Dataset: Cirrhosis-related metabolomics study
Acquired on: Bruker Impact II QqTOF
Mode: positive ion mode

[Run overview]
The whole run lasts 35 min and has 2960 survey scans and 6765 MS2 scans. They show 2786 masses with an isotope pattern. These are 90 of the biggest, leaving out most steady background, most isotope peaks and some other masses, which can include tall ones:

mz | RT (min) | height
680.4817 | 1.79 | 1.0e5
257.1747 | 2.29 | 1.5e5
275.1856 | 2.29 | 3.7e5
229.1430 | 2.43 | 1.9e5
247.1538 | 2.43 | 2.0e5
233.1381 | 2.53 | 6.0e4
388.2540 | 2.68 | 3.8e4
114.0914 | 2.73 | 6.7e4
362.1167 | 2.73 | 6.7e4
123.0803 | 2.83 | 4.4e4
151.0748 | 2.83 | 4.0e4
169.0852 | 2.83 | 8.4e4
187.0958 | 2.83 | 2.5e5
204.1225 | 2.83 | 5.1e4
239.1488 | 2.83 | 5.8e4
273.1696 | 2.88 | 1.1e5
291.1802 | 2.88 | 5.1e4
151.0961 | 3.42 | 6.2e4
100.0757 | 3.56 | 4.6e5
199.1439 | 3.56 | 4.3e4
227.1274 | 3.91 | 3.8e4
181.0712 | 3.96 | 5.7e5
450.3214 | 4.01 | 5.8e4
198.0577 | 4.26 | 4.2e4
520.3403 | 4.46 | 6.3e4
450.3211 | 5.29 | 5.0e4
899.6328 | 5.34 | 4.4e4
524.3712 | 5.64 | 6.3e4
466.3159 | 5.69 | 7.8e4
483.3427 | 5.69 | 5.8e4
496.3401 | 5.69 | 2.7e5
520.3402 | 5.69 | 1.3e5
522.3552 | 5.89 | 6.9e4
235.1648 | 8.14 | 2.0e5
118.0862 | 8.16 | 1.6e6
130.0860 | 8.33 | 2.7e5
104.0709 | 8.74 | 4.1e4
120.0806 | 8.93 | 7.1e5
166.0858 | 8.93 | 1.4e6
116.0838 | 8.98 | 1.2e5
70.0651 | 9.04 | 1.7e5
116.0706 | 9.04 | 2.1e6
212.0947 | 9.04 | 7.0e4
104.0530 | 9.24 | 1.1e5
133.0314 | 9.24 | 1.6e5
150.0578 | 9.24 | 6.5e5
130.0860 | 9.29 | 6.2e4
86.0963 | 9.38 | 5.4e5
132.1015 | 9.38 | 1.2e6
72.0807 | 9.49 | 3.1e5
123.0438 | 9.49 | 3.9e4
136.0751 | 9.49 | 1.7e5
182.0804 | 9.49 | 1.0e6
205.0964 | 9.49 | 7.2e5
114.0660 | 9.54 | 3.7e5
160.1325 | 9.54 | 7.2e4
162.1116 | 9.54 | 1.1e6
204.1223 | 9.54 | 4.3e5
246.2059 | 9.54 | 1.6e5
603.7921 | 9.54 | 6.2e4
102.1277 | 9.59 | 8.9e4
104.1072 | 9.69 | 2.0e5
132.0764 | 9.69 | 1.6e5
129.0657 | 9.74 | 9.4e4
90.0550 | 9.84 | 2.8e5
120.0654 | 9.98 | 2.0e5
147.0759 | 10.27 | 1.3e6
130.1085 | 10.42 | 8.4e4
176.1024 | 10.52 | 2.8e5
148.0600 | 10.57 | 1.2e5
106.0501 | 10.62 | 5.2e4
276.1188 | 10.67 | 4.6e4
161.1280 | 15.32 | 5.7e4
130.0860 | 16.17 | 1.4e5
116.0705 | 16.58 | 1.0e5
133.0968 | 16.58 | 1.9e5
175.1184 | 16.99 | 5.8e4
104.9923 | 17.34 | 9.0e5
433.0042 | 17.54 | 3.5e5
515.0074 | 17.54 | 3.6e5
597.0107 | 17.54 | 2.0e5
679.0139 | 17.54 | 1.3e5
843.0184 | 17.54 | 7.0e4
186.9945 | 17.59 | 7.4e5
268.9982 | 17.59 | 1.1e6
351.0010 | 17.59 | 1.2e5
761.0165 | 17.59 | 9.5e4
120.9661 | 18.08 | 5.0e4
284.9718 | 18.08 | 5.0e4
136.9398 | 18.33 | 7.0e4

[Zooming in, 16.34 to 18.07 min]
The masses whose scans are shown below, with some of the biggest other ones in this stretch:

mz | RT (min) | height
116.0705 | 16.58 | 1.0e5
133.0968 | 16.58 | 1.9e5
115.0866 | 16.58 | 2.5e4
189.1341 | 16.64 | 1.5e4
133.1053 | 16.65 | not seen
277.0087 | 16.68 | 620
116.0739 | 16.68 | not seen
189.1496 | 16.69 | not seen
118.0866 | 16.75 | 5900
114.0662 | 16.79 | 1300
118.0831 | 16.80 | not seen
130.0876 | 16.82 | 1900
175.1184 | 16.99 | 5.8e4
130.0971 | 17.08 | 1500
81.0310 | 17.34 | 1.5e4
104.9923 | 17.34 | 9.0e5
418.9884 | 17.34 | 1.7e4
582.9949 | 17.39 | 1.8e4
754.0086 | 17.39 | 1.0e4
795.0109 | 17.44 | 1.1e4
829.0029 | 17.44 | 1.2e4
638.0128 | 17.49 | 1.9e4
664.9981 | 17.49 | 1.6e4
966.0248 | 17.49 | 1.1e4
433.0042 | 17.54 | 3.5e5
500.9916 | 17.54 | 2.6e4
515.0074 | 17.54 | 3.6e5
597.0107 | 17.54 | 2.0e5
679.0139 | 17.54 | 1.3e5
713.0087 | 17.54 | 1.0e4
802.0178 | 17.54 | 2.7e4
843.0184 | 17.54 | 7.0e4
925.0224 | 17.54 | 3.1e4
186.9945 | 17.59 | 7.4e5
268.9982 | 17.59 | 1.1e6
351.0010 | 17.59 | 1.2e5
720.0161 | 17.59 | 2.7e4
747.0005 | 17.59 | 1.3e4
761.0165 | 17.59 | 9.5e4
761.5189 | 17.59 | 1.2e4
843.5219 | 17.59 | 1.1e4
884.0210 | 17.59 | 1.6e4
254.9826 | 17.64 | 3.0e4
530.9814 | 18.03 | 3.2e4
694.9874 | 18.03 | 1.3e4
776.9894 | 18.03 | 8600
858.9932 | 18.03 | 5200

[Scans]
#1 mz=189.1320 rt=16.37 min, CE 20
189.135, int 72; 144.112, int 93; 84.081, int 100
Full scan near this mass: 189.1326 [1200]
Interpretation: The ion is C7H17N4O2+. Class: Carboxylic acids and derivatives.
Assigned peaks:
  84.081 C5H10N+
  144.112 C6H14N3O+ (loss of CH3NO)
  189.135 C7H17N4O2+ precursor

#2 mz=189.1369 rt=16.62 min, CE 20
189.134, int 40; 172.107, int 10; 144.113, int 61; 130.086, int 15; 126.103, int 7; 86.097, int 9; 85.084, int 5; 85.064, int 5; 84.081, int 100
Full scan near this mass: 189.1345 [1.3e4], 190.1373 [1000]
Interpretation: The ion is C7H17N4O2+. Class: Carboxylic acids and derivatives.
Assigned peaks:
  84.081 C5H10N+
  85.064 C5H9O+
  86.097 C5H12N+
  126.103 C6H12N3+ (loss of CH5NO2)
  130.086 C6H12NO2+ (loss of CH5N3)
  144.113 C6H14N3O+ (loss of CH3NO)
  172.107 C7H14N3O2+ (loss of NH3)
  189.134 C7H17N4O2+ precursor

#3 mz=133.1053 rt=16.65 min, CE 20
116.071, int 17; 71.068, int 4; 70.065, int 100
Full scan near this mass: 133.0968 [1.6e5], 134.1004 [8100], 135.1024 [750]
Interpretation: No formula scored well. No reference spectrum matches.

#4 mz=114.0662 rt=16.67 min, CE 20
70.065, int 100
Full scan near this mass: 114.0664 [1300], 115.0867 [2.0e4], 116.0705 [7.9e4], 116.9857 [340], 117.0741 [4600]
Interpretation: The ion is C4H8N3O+.

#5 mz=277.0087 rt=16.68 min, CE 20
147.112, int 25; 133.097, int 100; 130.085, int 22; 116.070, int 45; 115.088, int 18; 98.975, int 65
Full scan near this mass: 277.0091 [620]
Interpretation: No formula scored well. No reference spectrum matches.

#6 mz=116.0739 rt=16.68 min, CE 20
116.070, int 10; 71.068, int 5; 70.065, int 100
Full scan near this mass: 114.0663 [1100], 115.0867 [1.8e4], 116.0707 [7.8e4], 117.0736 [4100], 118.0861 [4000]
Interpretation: Ion formula probably C4H8N3O+. The selected precursor is its M+2 isotope peak.

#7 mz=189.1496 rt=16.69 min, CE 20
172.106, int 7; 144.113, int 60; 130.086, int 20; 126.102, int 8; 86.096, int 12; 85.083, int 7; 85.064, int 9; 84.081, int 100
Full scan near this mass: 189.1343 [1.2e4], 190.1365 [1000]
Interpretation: No formula scored well. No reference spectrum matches.

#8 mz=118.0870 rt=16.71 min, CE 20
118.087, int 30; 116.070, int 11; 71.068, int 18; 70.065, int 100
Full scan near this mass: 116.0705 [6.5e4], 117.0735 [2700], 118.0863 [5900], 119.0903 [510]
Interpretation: The ion is C5H12NO2+.
Assigned peaks:
  70.065 C4H8N+ (loss of CH4O2)
  118.087 C5H12NO2+ precursor

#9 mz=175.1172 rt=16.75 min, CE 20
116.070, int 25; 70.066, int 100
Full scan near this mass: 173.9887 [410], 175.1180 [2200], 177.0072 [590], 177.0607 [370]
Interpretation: [M+H]+ of C6H14N4O2; a weak lead is Arginine, NC(N)=NCCCC(N)C(=O)O or something close to it. Class: Carboxylic acids and derivatives.
Assigned peaks:
  70.066 C4H8N+
  116.070 C5H10NO2+ (loss of CH5N3)
Possible structures for C6H14N4O2 [M+H]+ (probability):
  Arginine, NC(N)=NCCCC(N)C(=O)O, p=0.49
  something else, p=0.51

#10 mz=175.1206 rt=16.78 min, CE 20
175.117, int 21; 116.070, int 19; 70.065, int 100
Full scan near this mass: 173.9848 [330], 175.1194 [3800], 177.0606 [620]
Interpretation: Likely Arginine, NC(N)=NCCCC(N)C(=O)O (C6H14N4O2, [M+H]+). Class: Carboxylic acids and derivatives.
Assigned peaks:
  70.065 C4H8N+
  116.070 C5H10NO2+ from *CCCC(N)C(=O)O
Possible structures for C6H14N4O2 [M+H]+ (probability):
  Arginine, NC(N)=NCCCC(N)C(=O)O, p=0.78
  something else, p=0.22

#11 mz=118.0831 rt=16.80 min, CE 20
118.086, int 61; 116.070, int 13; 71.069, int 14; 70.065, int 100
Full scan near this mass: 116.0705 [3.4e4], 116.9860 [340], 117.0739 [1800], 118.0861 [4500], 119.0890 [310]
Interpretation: The ion is C5H12NO2+.
Assigned peaks:
  70.065 C4H8N+ (loss of CH4O2)
  118.086 C5H12NO2+ precursor

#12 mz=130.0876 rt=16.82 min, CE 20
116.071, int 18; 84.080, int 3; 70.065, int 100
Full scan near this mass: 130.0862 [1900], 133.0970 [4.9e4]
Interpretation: The ion is C6H12NO2+. This scan alone may not settle the call.
Assigned peaks:
  70.065 C4H8N+ (loss of C2H4O2)
  116.071 C5H10NO2+ (loss of CH2)
Possible structures for C6H11NO2 [M+H]+ (probability):
  O=C(O)CC1CCCN1, p=0.05
  Methyl D-prolinate, COC(=O)C1CCCN1, p=0.04
  methyl 2-imino-3-methylbutanoate, COC(=O)C(=N)C(C)C, p=0.03
  something else, p=0.88

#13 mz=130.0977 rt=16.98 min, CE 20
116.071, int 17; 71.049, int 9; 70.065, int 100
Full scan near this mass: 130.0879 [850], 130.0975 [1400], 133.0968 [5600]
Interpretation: The ion is C5H12N3O+. May be an in-source fragment.
Assigned peaks:
  70.065 C4H8N+ (loss of CH4N2O)
  71.049 C4H7O+ (loss of CH5N3)

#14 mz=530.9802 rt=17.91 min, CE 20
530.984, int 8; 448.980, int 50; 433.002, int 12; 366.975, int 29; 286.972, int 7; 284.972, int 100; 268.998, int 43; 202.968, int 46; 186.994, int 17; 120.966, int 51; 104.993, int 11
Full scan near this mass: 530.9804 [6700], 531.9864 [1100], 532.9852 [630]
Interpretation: Likely inorganic or metal-containing ion.

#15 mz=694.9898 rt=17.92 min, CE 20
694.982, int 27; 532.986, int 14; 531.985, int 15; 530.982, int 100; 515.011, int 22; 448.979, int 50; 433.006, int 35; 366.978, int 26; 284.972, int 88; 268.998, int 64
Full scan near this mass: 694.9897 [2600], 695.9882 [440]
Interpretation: Likely salt cluster ion: C14H24O18PNa8+.

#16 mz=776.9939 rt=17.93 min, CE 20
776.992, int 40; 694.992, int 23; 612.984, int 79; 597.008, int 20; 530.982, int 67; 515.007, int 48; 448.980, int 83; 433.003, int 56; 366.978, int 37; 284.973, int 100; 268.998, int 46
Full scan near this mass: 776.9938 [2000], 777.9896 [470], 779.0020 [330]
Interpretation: Likely salt cluster ion: C16H27O20PNa9+.

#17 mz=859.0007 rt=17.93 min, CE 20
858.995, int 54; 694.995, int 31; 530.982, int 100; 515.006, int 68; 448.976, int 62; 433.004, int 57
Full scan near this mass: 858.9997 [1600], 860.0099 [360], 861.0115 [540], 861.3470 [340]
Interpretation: Likely salt cluster ion: C18H30O22PNa10+. This scan alone may not settle the call.

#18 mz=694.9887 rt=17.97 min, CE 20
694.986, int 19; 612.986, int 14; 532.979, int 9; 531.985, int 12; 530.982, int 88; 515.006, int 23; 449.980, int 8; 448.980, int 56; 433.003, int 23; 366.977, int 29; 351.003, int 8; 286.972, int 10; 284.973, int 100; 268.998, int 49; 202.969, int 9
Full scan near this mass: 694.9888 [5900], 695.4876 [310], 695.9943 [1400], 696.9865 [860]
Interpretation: Likely salt cluster ion: C14H24O18PNa8+.

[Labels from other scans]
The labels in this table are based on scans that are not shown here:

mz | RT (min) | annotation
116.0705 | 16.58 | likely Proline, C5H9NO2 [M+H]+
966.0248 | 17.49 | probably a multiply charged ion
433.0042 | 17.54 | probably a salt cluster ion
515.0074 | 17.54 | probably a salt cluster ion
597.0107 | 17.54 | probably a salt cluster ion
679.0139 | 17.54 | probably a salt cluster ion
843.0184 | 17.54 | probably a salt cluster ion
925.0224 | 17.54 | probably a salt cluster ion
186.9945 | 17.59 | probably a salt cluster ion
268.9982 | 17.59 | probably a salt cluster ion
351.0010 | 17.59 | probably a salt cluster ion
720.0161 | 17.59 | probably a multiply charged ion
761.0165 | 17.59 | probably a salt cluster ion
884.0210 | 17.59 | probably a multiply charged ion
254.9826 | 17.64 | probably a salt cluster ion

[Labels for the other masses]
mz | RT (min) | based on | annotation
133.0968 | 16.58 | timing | probably [M+NH4]+ of the molecule that gives 116.0705 (likely Proline)
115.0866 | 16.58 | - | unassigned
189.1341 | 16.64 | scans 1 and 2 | C7H17N4O2+
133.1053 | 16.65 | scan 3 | unassigned
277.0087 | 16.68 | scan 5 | unassigned
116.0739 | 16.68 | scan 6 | perhaps an isotope peak of C4H8N3O+ (not in the survey scan, so doubtful)
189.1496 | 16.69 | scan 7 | unassigned
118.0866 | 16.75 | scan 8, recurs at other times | C5H12NO2+ (perhaps background, or a peak's tail)
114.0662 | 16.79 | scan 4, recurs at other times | probably C4H8N3O+ (perhaps background, or a peak's tail)
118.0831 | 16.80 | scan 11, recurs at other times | C5H12NO2+ (not in the survey scan, so doubtful) (perhaps background, or a peak's tail)
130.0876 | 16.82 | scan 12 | probably C6H12NO2+
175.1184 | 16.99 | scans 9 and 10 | likely Arginine, C6H14N4O2 [M+H]+
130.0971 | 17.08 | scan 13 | C5H12N3O+
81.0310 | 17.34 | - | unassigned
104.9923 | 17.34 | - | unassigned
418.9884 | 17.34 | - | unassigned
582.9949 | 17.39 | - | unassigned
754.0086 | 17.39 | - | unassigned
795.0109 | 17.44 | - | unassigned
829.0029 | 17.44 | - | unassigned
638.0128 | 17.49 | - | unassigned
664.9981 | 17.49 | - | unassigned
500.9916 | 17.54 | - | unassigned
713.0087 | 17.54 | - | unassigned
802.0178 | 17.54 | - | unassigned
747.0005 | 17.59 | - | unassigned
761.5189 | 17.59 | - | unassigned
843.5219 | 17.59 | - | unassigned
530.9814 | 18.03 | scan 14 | probably an inorganic or metal-containing ion
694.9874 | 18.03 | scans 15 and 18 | probably a salt cluster ion
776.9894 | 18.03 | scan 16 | probably a salt cluster ion
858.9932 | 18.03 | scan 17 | probably a salt cluster ion

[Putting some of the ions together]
- At 16.58 min, 2 masses probably come from one molecule, likely Proline (C5H9NO2): 116.0705 [M+H]+ and 133.0968 [M+NH4]+.